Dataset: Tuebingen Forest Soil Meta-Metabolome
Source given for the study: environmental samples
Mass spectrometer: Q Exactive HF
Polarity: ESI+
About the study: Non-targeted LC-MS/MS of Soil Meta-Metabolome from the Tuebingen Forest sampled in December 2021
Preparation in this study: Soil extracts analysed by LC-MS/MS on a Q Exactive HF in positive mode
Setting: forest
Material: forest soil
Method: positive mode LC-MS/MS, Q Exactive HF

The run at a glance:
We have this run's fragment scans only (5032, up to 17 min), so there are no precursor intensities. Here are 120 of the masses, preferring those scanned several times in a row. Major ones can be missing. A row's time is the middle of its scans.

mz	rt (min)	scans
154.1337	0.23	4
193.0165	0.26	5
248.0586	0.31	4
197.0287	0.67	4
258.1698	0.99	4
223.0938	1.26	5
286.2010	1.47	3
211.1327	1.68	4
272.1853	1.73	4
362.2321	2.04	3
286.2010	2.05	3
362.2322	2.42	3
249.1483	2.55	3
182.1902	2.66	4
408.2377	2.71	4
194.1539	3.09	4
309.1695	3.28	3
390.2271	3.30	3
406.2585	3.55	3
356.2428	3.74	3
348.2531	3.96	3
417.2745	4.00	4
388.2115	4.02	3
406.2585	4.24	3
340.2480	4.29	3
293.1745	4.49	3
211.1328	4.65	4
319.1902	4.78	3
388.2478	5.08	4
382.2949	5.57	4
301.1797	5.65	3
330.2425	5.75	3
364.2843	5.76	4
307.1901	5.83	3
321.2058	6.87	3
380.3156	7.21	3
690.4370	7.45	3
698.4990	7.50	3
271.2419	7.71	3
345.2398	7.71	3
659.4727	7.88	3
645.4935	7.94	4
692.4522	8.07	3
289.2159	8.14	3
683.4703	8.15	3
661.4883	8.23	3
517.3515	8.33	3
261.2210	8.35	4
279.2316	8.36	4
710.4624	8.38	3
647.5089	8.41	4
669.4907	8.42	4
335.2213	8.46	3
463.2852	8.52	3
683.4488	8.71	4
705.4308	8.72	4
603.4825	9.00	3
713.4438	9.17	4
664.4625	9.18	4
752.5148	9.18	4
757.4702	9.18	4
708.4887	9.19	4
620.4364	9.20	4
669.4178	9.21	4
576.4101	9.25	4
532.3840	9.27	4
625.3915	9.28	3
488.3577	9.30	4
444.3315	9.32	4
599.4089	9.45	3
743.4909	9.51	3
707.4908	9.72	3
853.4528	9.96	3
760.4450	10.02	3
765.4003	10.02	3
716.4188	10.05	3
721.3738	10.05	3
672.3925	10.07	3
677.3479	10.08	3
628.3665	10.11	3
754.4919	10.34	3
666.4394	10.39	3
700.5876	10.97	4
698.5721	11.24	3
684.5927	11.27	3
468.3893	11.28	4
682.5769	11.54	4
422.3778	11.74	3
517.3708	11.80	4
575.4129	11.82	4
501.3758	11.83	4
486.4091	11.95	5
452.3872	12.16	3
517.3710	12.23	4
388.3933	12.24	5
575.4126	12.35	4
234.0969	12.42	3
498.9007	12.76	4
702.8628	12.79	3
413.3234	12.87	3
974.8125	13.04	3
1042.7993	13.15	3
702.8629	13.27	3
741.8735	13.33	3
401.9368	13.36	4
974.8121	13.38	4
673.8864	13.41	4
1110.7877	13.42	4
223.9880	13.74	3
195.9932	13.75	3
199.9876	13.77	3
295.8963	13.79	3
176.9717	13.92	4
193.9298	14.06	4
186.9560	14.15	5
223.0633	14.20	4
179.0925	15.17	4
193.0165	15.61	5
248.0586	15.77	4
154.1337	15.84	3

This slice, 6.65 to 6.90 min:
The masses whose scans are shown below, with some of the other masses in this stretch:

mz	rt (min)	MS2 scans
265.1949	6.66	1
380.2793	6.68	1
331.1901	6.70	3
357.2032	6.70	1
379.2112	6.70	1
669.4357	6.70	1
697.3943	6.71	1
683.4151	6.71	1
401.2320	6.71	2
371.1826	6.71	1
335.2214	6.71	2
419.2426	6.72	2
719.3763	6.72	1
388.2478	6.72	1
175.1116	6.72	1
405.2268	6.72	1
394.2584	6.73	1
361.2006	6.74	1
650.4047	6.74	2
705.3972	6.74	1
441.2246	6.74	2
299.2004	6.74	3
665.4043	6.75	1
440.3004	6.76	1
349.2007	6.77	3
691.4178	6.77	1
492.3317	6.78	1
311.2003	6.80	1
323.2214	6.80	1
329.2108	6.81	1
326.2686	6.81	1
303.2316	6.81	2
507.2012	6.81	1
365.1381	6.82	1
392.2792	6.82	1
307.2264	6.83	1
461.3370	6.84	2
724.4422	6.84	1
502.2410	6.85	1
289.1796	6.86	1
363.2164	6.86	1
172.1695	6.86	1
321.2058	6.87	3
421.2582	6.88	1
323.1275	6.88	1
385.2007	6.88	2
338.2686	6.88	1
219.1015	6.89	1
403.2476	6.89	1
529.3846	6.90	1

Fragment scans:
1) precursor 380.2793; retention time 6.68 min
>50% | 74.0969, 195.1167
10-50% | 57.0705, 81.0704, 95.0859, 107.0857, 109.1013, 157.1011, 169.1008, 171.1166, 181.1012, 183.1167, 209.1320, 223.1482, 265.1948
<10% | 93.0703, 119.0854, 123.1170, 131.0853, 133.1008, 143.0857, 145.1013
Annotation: Ion formula probably C22H38NO4+.
Peak formulas, by exact mass:
- 265.1948 C20H25+
- 209.1320 C16H17+
- 195.1167 C15H15+
- 183.1167 C14H15+
- 181.1012 C14H13+
- 169.1008 C13H13+
- 143.0857 C11H11+
- 119.0854 C9H11+
- 109.1013 C8H13+
- 107.0857 C8H11+
- 95.0859 C7H11+
- 93.0703 C7H9+
- 81.0704 C6H9+
- 57.0705 C4H9+

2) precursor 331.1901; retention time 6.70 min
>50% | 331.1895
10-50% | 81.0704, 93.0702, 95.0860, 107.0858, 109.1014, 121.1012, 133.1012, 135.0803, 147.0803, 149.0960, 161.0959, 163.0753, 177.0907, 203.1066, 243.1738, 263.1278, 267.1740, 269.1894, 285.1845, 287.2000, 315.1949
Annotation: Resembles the [M+H]+ spectrum of 9-hydroxy-1,4a-dimethyl-7-propan-2-yl-2,3,4,9,10,10a-hexahydrophenanthrene-1-carboxylic acid (CC(C)c1ccc2c(c1)C(O)CC1C(C)(C(=O)O)CCCC21C, m/z 317.2111); the precursor differs by +O -H2. So [M+H]+ of C20H26O4. The scaffold is a hypothesis.
Peak formulas, by exact mass:
- 331.1895 precursor
- 285.1845 C19H25O2+ loss of CH2O2
- 269.1894 C19H25O+ loss of CH2O3
- 267.1740 C19H23O+ loss of CH2O2 + H2O
- 203.1066 C13H15O2+ loss of C7H12O2
- 177.0907 C11H13O2+ loss of C9H14O2
- 163.0753 C10H11O2+ loss of C10H16O2
- 161.0959 C11H13O+ loss of C9H14O3
- 135.0803 C9H11O+ loss of C11H16O3
- 109.1014 C8H13+
- 107.0858 C8H11+
- 95.0860 C7H11+
- 93.0702 C7H9+
- 81.0704 C6H9+

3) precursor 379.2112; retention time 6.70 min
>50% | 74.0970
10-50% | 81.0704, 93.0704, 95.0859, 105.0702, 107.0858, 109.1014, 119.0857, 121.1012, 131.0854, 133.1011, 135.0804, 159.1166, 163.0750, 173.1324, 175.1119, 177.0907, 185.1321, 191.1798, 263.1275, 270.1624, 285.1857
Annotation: Ion C21H31O6+, likely [M+H]+ of C21H30O6; structure open.
Peak formulas, by exact mass:
- 285.1857 C19H25O2+ loss of C2H6O4
- 270.1624 C18H22O2+•
- 263.1275 C15H19O4+ loss of C6H12O2
- 191.1798 C14H23+ loss of C7H8O6
- 185.1321 C14H17+ loss of C7H14O6
- 177.0907 C11H13O2+
- 175.1119 C12H15O+
- 163.0750 C10H11O2+
- 135.0804 C9H11O+
- 119.0857 C9H11+
- 109.1014 C8H13+
- 107.0858 C8H11+
- 105.0702 C8H9+
- 95.0859 C7H11+
- 93.0704 C7H9+
- 81.0704 C6H9+

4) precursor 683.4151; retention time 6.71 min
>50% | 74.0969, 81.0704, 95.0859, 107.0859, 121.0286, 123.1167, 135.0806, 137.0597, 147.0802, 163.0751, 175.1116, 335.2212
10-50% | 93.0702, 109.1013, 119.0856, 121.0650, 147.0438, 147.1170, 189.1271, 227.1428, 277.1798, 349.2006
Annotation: Low-mass fragments fit 135.0806 C9H11O+, 121.0650 C8H9O+, 119.0856 C9H11+, 109.1013 C8H13+, 107.0859 C8H11+, 95.0859 C7H11+, 93.0702 C7H9+, 81.0704 C6H9+, 74.0969 C4H12N+. Formula: undetermined. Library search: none.

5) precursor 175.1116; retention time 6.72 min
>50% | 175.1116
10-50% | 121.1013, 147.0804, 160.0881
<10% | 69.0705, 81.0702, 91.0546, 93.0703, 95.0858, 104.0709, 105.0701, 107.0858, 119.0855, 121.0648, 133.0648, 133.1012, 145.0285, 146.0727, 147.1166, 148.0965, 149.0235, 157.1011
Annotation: Ion formula C12H15O+; adduct and structure open.
Peak formulas, by exact mass:
- 175.1116 precursor
- 160.0881 C11H12O+•
- 146.0727 C10H10O+•
- 133.0648 C9H9O+ loss of C3H6
- 121.0648 C8H9O+ loss of C4H6
- 119.0855 C9H11+ loss of C3H4O
- 107.0858 C8H11+ loss of C4H4O
- 105.0701 C8H9+ loss of C4H6O
- 95.0858 C7H11+ loss of C5H4O
- 93.0703 C7H9+ loss of C5H6O
- 91.0546 C7H7+ loss of C5H8O
- 81.0702 C6H9+ loss of C6H6O
- 69.0705 C5H9+ loss of C7H6O

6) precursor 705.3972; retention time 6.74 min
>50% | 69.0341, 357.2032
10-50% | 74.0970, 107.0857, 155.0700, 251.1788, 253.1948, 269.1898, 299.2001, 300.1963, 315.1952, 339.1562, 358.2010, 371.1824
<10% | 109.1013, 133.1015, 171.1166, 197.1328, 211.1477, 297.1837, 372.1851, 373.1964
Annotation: Low-mass fragments fit 155.0700 C8H11O3+, 109.1013 C8H13+, 107.0857 C8H11+, 74.0970 C4H12N+. Formula: undetermined. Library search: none.

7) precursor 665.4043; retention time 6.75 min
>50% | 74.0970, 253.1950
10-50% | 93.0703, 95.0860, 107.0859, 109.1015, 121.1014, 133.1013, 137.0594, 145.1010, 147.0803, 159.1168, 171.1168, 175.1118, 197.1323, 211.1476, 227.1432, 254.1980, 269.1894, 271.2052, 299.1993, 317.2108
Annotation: Ion formula probably C40H57O8+. This ion alone may not settle the call.
Peak formulas, by exact mass:
- 317.2108 C20H29O3+
- 271.2052 C19H27O+
- 269.1894 C19H25O+
- 253.1950 C19H25+
- 227.1432 C16H19O+
- 211.1476 C16H19+
- 197.1323 C15H17+
- 175.1118 C12H15O+
- 137.0594 C8H9O2+
- 109.1015 C8H13+
- 107.0859 C8H11+
- 95.0860 C7H11+
- 93.0703 C7H9+

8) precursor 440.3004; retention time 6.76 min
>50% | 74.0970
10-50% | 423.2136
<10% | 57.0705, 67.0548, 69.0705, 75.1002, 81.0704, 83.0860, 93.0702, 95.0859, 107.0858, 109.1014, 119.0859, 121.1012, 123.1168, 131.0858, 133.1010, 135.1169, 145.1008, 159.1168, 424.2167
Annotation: Ion formula probably C24H42NO6+.
Peak formulas, by exact mass:
- 107.0858 C8H11+
- 95.0859 C7H11+
- 93.0702 C7H9+
- 81.0704 C6H9+
- 57.0705 C4H9+

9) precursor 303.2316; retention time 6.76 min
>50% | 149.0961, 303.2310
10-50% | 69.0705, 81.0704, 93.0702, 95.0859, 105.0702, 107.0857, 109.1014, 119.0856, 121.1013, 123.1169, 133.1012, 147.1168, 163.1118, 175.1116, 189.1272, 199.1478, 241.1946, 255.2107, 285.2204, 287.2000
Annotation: Ion formula C20H31O2+; adduct and structure open.
Peak formulas, by exact mass:
- 303.2310 precursor
- 287.2000 C19H27O2+ loss of CH4
- 255.2107 C19H27+ loss of CH4O2
- 241.1946 C18H25+ loss of C2H6O2
- 199.1478 C15H19+ loss of C5H12O2
- 189.1272 C13H17O+ loss of C7H14O
- 175.1116 C12H15O+ loss of C8H16O
- 163.1118 C11H15O+ loss of C9H16O
- 119.0856 C9H11+ loss of C11H20O2
- 109.1014 C8H13+ loss of C12H18O2
- 107.0857 C8H11+ loss of C12H20O2
- 105.0702 C8H9+ loss of C12H22O2
- 95.0859 C7H11+
- 93.0702 C7H9+
- 81.0704 C6H9+
- 69.0705 C5H9+

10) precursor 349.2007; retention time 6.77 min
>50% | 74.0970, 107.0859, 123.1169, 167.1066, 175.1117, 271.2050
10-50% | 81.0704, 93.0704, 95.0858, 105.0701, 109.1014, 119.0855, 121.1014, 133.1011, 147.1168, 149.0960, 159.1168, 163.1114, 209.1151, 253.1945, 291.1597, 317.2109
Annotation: Ion C20H29O5+, likely [M+H]+ of C20H28O5; structure open.
Peak formulas, by exact mass:
- 291.1597 C17H23O4+ loss of C3H6O
- 271.2050 C19H27O+ loss of CH2O4
- 253.1945 C19H25+ loss of CH4O5
- 175.1117 C12H15O+ loss of C8H14O4
- 167.1066 C10H15O2+ loss of C10H14O3
- 163.1114 C11H15O+ loss of C9H14O4
- 119.0855 C9H11+
- 109.1014 C8H13+
- 107.0859 C8H11+
- 105.0701 C8H9+
- 95.0858 C7H11+
- 93.0704 C7H9+
- 81.0704 C6H9+

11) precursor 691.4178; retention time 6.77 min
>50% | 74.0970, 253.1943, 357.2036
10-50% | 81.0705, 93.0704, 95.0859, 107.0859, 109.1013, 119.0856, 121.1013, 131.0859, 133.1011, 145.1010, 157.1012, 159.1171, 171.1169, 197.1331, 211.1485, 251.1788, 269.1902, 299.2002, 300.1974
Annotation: Ion formula probably C40H60NaO8+. This ion alone may not settle the call.
Peak formulas, by exact mass:
- 357.2036 C20H30NaO4+
- 299.2002 C20H27O2+
- 269.1902 C19H25O+
- 251.1788 C19H23+
- 211.1485 C16H19+
- 197.1331 C15H17+
- 119.0856 C9H11+
- 109.1013 C8H13+
- 107.0859 C8H11+
- 95.0859 C7H11+
- 93.0704 C7H9+
- 81.0705 C6H9+

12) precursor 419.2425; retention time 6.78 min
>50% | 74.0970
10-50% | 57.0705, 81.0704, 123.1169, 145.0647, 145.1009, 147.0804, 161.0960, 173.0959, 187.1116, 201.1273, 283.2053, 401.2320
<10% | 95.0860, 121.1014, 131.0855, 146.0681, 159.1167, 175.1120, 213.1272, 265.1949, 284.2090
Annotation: Ion C24H35O6+, likely [M+H]+ of C24H34O6; structure open.
Peak formulas, by exact mass:
- 401.2320 C24H33O5+ loss of H2O
- 283.2053 C20H27O+ loss of C4H8O5
- 265.1949 C20H25+ loss of C4H10O6
- 213.1272 C15H17O+
- 201.1273 C14H17O+
- 187.1116 C13H15O+
- 175.1120 C12H15O+
- 173.0959 C12H13O+
- 161.0960 C11H13O+
- 145.0647 C10H9O+
- 95.0860 C7H11+
- 81.0704 C6H9+
- 57.0705 C4H9+

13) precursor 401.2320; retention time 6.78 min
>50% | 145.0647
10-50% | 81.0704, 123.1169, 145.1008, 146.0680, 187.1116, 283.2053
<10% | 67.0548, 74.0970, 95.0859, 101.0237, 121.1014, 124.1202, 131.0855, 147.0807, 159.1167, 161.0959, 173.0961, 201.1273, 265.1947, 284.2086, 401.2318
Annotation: Comes out with scan 12, and together they fit one molecule, C24H34O6, as [M+H]+ there and [M+H-H2O]+ here. That would make the ion C24H33O5+.
Peak formulas, by exact mass:
- 401.2318 precursor
- 283.2053 C20H27O+ loss of C4H6O4
- 265.1947 C20H25+ loss of C4H8O5
- 201.1273 C14H17O+
- 187.1116 C13H15O+
- 173.0961 C12H13O+
- 161.0959 C11H13O+
- 145.0647 C10H9O+
- 101.0237 C4H5O3+
- 95.0859 C7H11+
- 81.0704 C6H9+
- 67.0548 C5H7+

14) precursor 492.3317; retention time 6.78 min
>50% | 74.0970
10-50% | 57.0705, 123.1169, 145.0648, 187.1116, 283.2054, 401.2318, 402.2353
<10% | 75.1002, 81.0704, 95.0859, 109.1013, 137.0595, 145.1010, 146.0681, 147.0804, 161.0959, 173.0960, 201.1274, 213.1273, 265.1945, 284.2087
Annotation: Ion formula C28H46NO6+; adduct and structure open.
Peak formulas, by exact mass:
- 283.2054 C20H27O+
- 265.1945 C20H25+
- 201.1274 C14H17O+
- 187.1116 C13H15O+
- 173.0960 C12H13O+
- 161.0959 C11H13O+
- 145.0648 C10H9O+
- 81.0704 C6H9+
- 57.0705 C4H9+

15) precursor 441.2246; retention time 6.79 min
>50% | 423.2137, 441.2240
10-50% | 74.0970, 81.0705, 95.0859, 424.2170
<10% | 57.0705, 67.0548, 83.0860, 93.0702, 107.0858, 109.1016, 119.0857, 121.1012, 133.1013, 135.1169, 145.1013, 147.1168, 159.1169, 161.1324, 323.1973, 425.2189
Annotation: Comes out with scan 12, and together they fit one molecule, C24H34O6, as [M+H]+ there and [M+Na]+ here. So this ion is probably C24H34NaO6+.
Peak formulas, by exact mass:
- 441.2240 precursor
- 423.2137 C24H32NaO5+ loss of H2O
- 161.1324 C12H17+
- 119.0857 C9H11+
- 109.1016 C8H13+
- 107.0858 C8H11+
- 95.0859 C7H11+
- 93.0702 C7H9+
- 83.0860 C6H11+
- 81.0705 C6H9+
- 67.0548 C5H7+
- 57.0705 C4H9+

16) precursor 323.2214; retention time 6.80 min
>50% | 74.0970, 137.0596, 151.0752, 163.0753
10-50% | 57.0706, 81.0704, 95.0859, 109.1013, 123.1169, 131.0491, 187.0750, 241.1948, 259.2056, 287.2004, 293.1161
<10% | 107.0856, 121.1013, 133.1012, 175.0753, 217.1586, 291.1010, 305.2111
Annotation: Ion C19H31O4+, likely [M+H]+ of C19H30O4; structure open.
Peak formulas, by exact mass:
- 305.2111 C19H29O3+ loss of H2O
- 287.2004 C19H27O2+ loss of 2 H2O
- 259.2056 C18H27O+ loss of CH2O2 + H2O
- 241.1948 C18H25+
- 217.1586 C15H21O+ loss of C4H10O3
- 175.0753 C11H11O2+
- 163.0753 C10H11O2+ loss of C9H20O2
- 151.0752 C9H11O2+ loss of C10H20O2
- 137.0596 C8H9O2+ loss of C11H22O2
- 131.0491 C9H7O+
- 109.1013 C8H13+
- 107.0856 C8H11+
- 95.0859 C7H11+
- 81.0704 C6H9+
- 57.0706 C4H9+
Candidates for C19H30O4 [M+H]+, with the chance of each:
- 10% 8-Gingerol, CCCCCCCC(O)CC(=O)CCc1ccc(O)c(OC)c1
- 90% other

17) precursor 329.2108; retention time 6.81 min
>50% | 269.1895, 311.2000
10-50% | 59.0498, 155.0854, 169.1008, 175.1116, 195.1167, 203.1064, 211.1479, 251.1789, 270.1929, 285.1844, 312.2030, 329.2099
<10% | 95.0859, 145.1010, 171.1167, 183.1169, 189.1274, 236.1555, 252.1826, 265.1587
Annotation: Ion C21H29O3+, likely [M+H]+ of C21H28O3; structure open.
Peak formulas, by exact mass:
- 329.2099 precursor
- 285.1844 C19H25O2+ loss of C2H4O
- 269.1895 C19H25O+ loss of C2H4O2
- 265.1587 C19H21O+
- 251.1789 C19H23+ loss of C2H6O3
- 211.1479 C16H19+ loss of C5H10O3
- 203.1064 C13H15O2+ loss of C8H14O
- 195.1167 C15H15+ loss of C6H14O3
- 189.1274 C13H17O+ loss of C8H12O2
- 183.1169 C14H15+ loss of C7H14O3
- 175.1116 C12H15O+ loss of C9H14O2
- 169.1008 C13H13+ loss of C8H16O3
- 155.0854 C12H11+ loss of C9H18O3
- 95.0859 C7H11+
- 59.0498 C3H7O+

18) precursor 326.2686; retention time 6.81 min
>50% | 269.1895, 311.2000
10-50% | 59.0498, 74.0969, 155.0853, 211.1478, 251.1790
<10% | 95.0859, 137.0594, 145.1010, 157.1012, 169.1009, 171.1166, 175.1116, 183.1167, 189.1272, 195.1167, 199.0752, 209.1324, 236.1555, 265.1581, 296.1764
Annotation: Ion formula probably C19H36NO3+. Much of the strong signal is not assigned to this ion.

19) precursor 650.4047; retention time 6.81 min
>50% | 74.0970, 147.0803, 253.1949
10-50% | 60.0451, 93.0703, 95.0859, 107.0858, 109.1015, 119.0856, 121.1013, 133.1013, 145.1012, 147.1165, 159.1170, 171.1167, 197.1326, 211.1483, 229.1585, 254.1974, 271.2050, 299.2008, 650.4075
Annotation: Low-mass fragments fit 119.0856 C9H11+, 109.1015 C8H13+, 107.0858 C8H11+, 95.0859 C7H11+, 93.0703 C7H9+, 74.0970 C4H12N+. Formula: undetermined. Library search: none.

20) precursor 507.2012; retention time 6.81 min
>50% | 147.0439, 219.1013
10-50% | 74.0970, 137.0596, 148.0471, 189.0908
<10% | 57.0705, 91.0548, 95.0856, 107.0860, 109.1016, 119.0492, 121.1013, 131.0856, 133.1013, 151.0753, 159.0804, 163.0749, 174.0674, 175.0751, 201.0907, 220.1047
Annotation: [M+H]+ of C29H30O8; a weak lead is Lariciresinol p-coumarate, COc1cc(CC2COC(c3ccc(O)c(OC)c3)C2COC(=O)C=Cc2ccc(O)cc2)ccc1O or something close to it.
Peak formulas, by exact mass:
- 219.1013 C13H15O3+
- 201.0907 C13H13O2+
- 189.0908 C12H13O2+
- 151.0753 C9H11O2+
- 147.0439 C9H7O2+
- 137.0596 C8H9O2+
- 119.0492 C8H7O+
Candidates for C29H30O8 [M+H]+, with the chance of each:
- 11% Lariciresinol p-coumarate, COc1cc(CC2COC(c3ccc(O)c(OC)c3)C2COC(=O)C=Cc2ccc(O)cc2)ccc1O
- 5% COc1cc(C2c3cc(O)c(OC)cc3CC(CO)C2COC(=O)C=Cc2ccc(O)cc2)ccc1O
- 3% COc1cc(C2c3cc(O)c(OC)cc3CC(COC(=O)C=Cc3ccc(O)cc3)C2CO)ccc1O (in silico)
- 81% other

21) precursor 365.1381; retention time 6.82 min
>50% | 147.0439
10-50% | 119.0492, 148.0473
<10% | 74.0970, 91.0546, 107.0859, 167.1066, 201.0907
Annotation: Ion formula probably C22H21O5+.
Peak formulas, by exact mass:
- 201.0907 C13H13O2+ loss of C9H8O3
- 147.0439 C9H7O2+
- 119.0492 C8H7O+

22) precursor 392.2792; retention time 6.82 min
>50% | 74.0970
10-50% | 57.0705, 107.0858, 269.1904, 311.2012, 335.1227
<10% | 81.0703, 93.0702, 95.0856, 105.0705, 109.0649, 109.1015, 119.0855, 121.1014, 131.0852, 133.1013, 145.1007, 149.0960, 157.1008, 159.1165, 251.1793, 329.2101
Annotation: Ion formula probably C23H38NO4+.
Peak formulas, by exact mass:
- 311.2012 C21H27O2+
- 119.0855 C9H11+
- 109.1015 C8H13+
- 109.0649 C7H9O+
- 107.0858 C8H11+
- 105.0705 C8H9+
- 95.0856 C7H11+
- 93.0702 C7H9+
- 81.0703 C6H9+
- 74.0970 C4H12N+
- 57.0705 C4H9+

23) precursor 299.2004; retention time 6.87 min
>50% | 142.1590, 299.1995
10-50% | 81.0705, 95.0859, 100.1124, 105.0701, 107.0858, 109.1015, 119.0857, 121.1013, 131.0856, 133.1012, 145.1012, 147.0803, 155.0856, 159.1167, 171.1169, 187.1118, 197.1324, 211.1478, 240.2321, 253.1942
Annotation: Ion formula C20H27O2+; adduct and structure open.
Peak formulas, by exact mass:
- 299.1995 precursor
- 211.1478 C16H19+ loss of C4H8O2
- 197.1324 C15H17+ loss of C5H10O2
- 187.1118 C13H15O+ loss of C7H12O
- 155.0856 C12H11+ loss of C8H16O2
- 119.0857 C9H11+ loss of C11H16O2
- 109.1015 C8H13+ loss of C12H14O2
- 107.0858 C8H11+ loss of C12H16O2
- 105.0701 C8H9+ loss of C12H18O2
- 95.0859 C7H11+
- 81.0705 C6H9+

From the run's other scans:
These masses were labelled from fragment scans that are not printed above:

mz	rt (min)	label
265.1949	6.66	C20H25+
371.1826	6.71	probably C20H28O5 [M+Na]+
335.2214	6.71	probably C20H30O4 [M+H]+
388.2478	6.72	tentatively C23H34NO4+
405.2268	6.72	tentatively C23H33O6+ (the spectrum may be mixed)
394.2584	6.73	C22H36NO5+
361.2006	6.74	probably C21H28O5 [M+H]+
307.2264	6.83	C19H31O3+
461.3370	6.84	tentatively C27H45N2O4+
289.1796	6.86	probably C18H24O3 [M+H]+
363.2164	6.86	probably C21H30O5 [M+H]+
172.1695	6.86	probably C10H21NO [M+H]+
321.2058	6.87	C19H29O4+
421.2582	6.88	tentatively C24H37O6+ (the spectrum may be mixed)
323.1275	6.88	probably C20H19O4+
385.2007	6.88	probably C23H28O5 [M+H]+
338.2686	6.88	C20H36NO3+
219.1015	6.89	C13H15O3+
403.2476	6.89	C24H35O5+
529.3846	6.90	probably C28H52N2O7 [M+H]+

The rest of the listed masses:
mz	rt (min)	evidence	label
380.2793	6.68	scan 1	tentatively C22H38NO4+
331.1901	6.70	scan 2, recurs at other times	probably C20H26O4 [M+H]+ (perhaps background, or a peak's tail)
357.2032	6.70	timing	probably [M+Na]+ of the molecule that gives 335.2214 (C20H30O4)
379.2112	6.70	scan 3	probably C21H30O6 [M+H]+
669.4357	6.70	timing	probably [2M+H]+ of the molecule that gives 335.2214 (C20H30O4)
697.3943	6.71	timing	probably [2M+H]+ of the molecule that gives 371.1826 (C20H28O5)
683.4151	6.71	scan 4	unlabelled
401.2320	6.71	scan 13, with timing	probably [M+H-H2O]+ of the molecule that gives 419.2426 (C24H34O6)
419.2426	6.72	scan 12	probably C24H34O6 [M+H]+
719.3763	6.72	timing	probably [2M+Na]+ of the molecule that gives 371.1826 (C20H28O5)
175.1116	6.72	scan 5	C12H15O+
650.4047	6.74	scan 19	unlabelled
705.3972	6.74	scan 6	unlabelled
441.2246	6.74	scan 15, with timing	probably [M+Na]+ of the molecule that gives 419.2426 (C24H34O6)
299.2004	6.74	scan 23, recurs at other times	C20H27O2+ (perhaps background, or a peak's tail)
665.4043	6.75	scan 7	tentatively C40H57O8+
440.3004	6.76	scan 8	tentatively C24H42NO6+
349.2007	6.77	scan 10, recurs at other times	probably C20H28O5 [M+H]+ (perhaps background, or a peak's tail)
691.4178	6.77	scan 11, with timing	probably [2M+Na]+ of the molecule that gives 335.2214 (C20H30O4)
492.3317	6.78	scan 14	C28H46NO6+
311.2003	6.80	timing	probably [M+H-H2O]+ of the molecule that gives 329.2108 (C21H28O3)
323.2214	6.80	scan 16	probably C19H30O4 [M+H]+
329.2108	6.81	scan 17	probably C21H28O3 [M+H]+
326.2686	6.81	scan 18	tentatively C19H36NO3+ (the spectrum may be mixed)
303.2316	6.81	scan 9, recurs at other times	C20H31O2+ (perhaps background, or a peak's tail)
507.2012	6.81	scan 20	tentatively Lariciresinol p-coumarate or an isomer, C29H30O8 [M+H]+
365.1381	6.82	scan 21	tentatively C22H21O5+
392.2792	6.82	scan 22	tentatively C23H38NO4+
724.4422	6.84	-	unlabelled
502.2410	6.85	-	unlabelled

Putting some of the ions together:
- At 6.71 min, 3 masses probably come from one molecule, C20H28O5: 371.1826 [M+Na]+, 697.3943 [2M+H]+ and 719.3763 [2M+Na]+.
- At 6.71 min, 4 masses probably come from one molecule, C20H30O4: 335.2214 [M+H]+, 357.2032 [M+Na]+, 669.4357 [2M+H]+ and 691.4178 [2M+Na]+.
- At 6.72 min, 3 masses probably come from one molecule, C24H34O6: 419.2426 [M+H]+, 441.2246 [M+Na]+ and 401.2320 [M+H-H2O]+.
- At 6.81 min, 2 masses probably come from one molecule, C21H28O3: 329.2108 [M+H]+ and 311.2003 [M+H-H2O]+.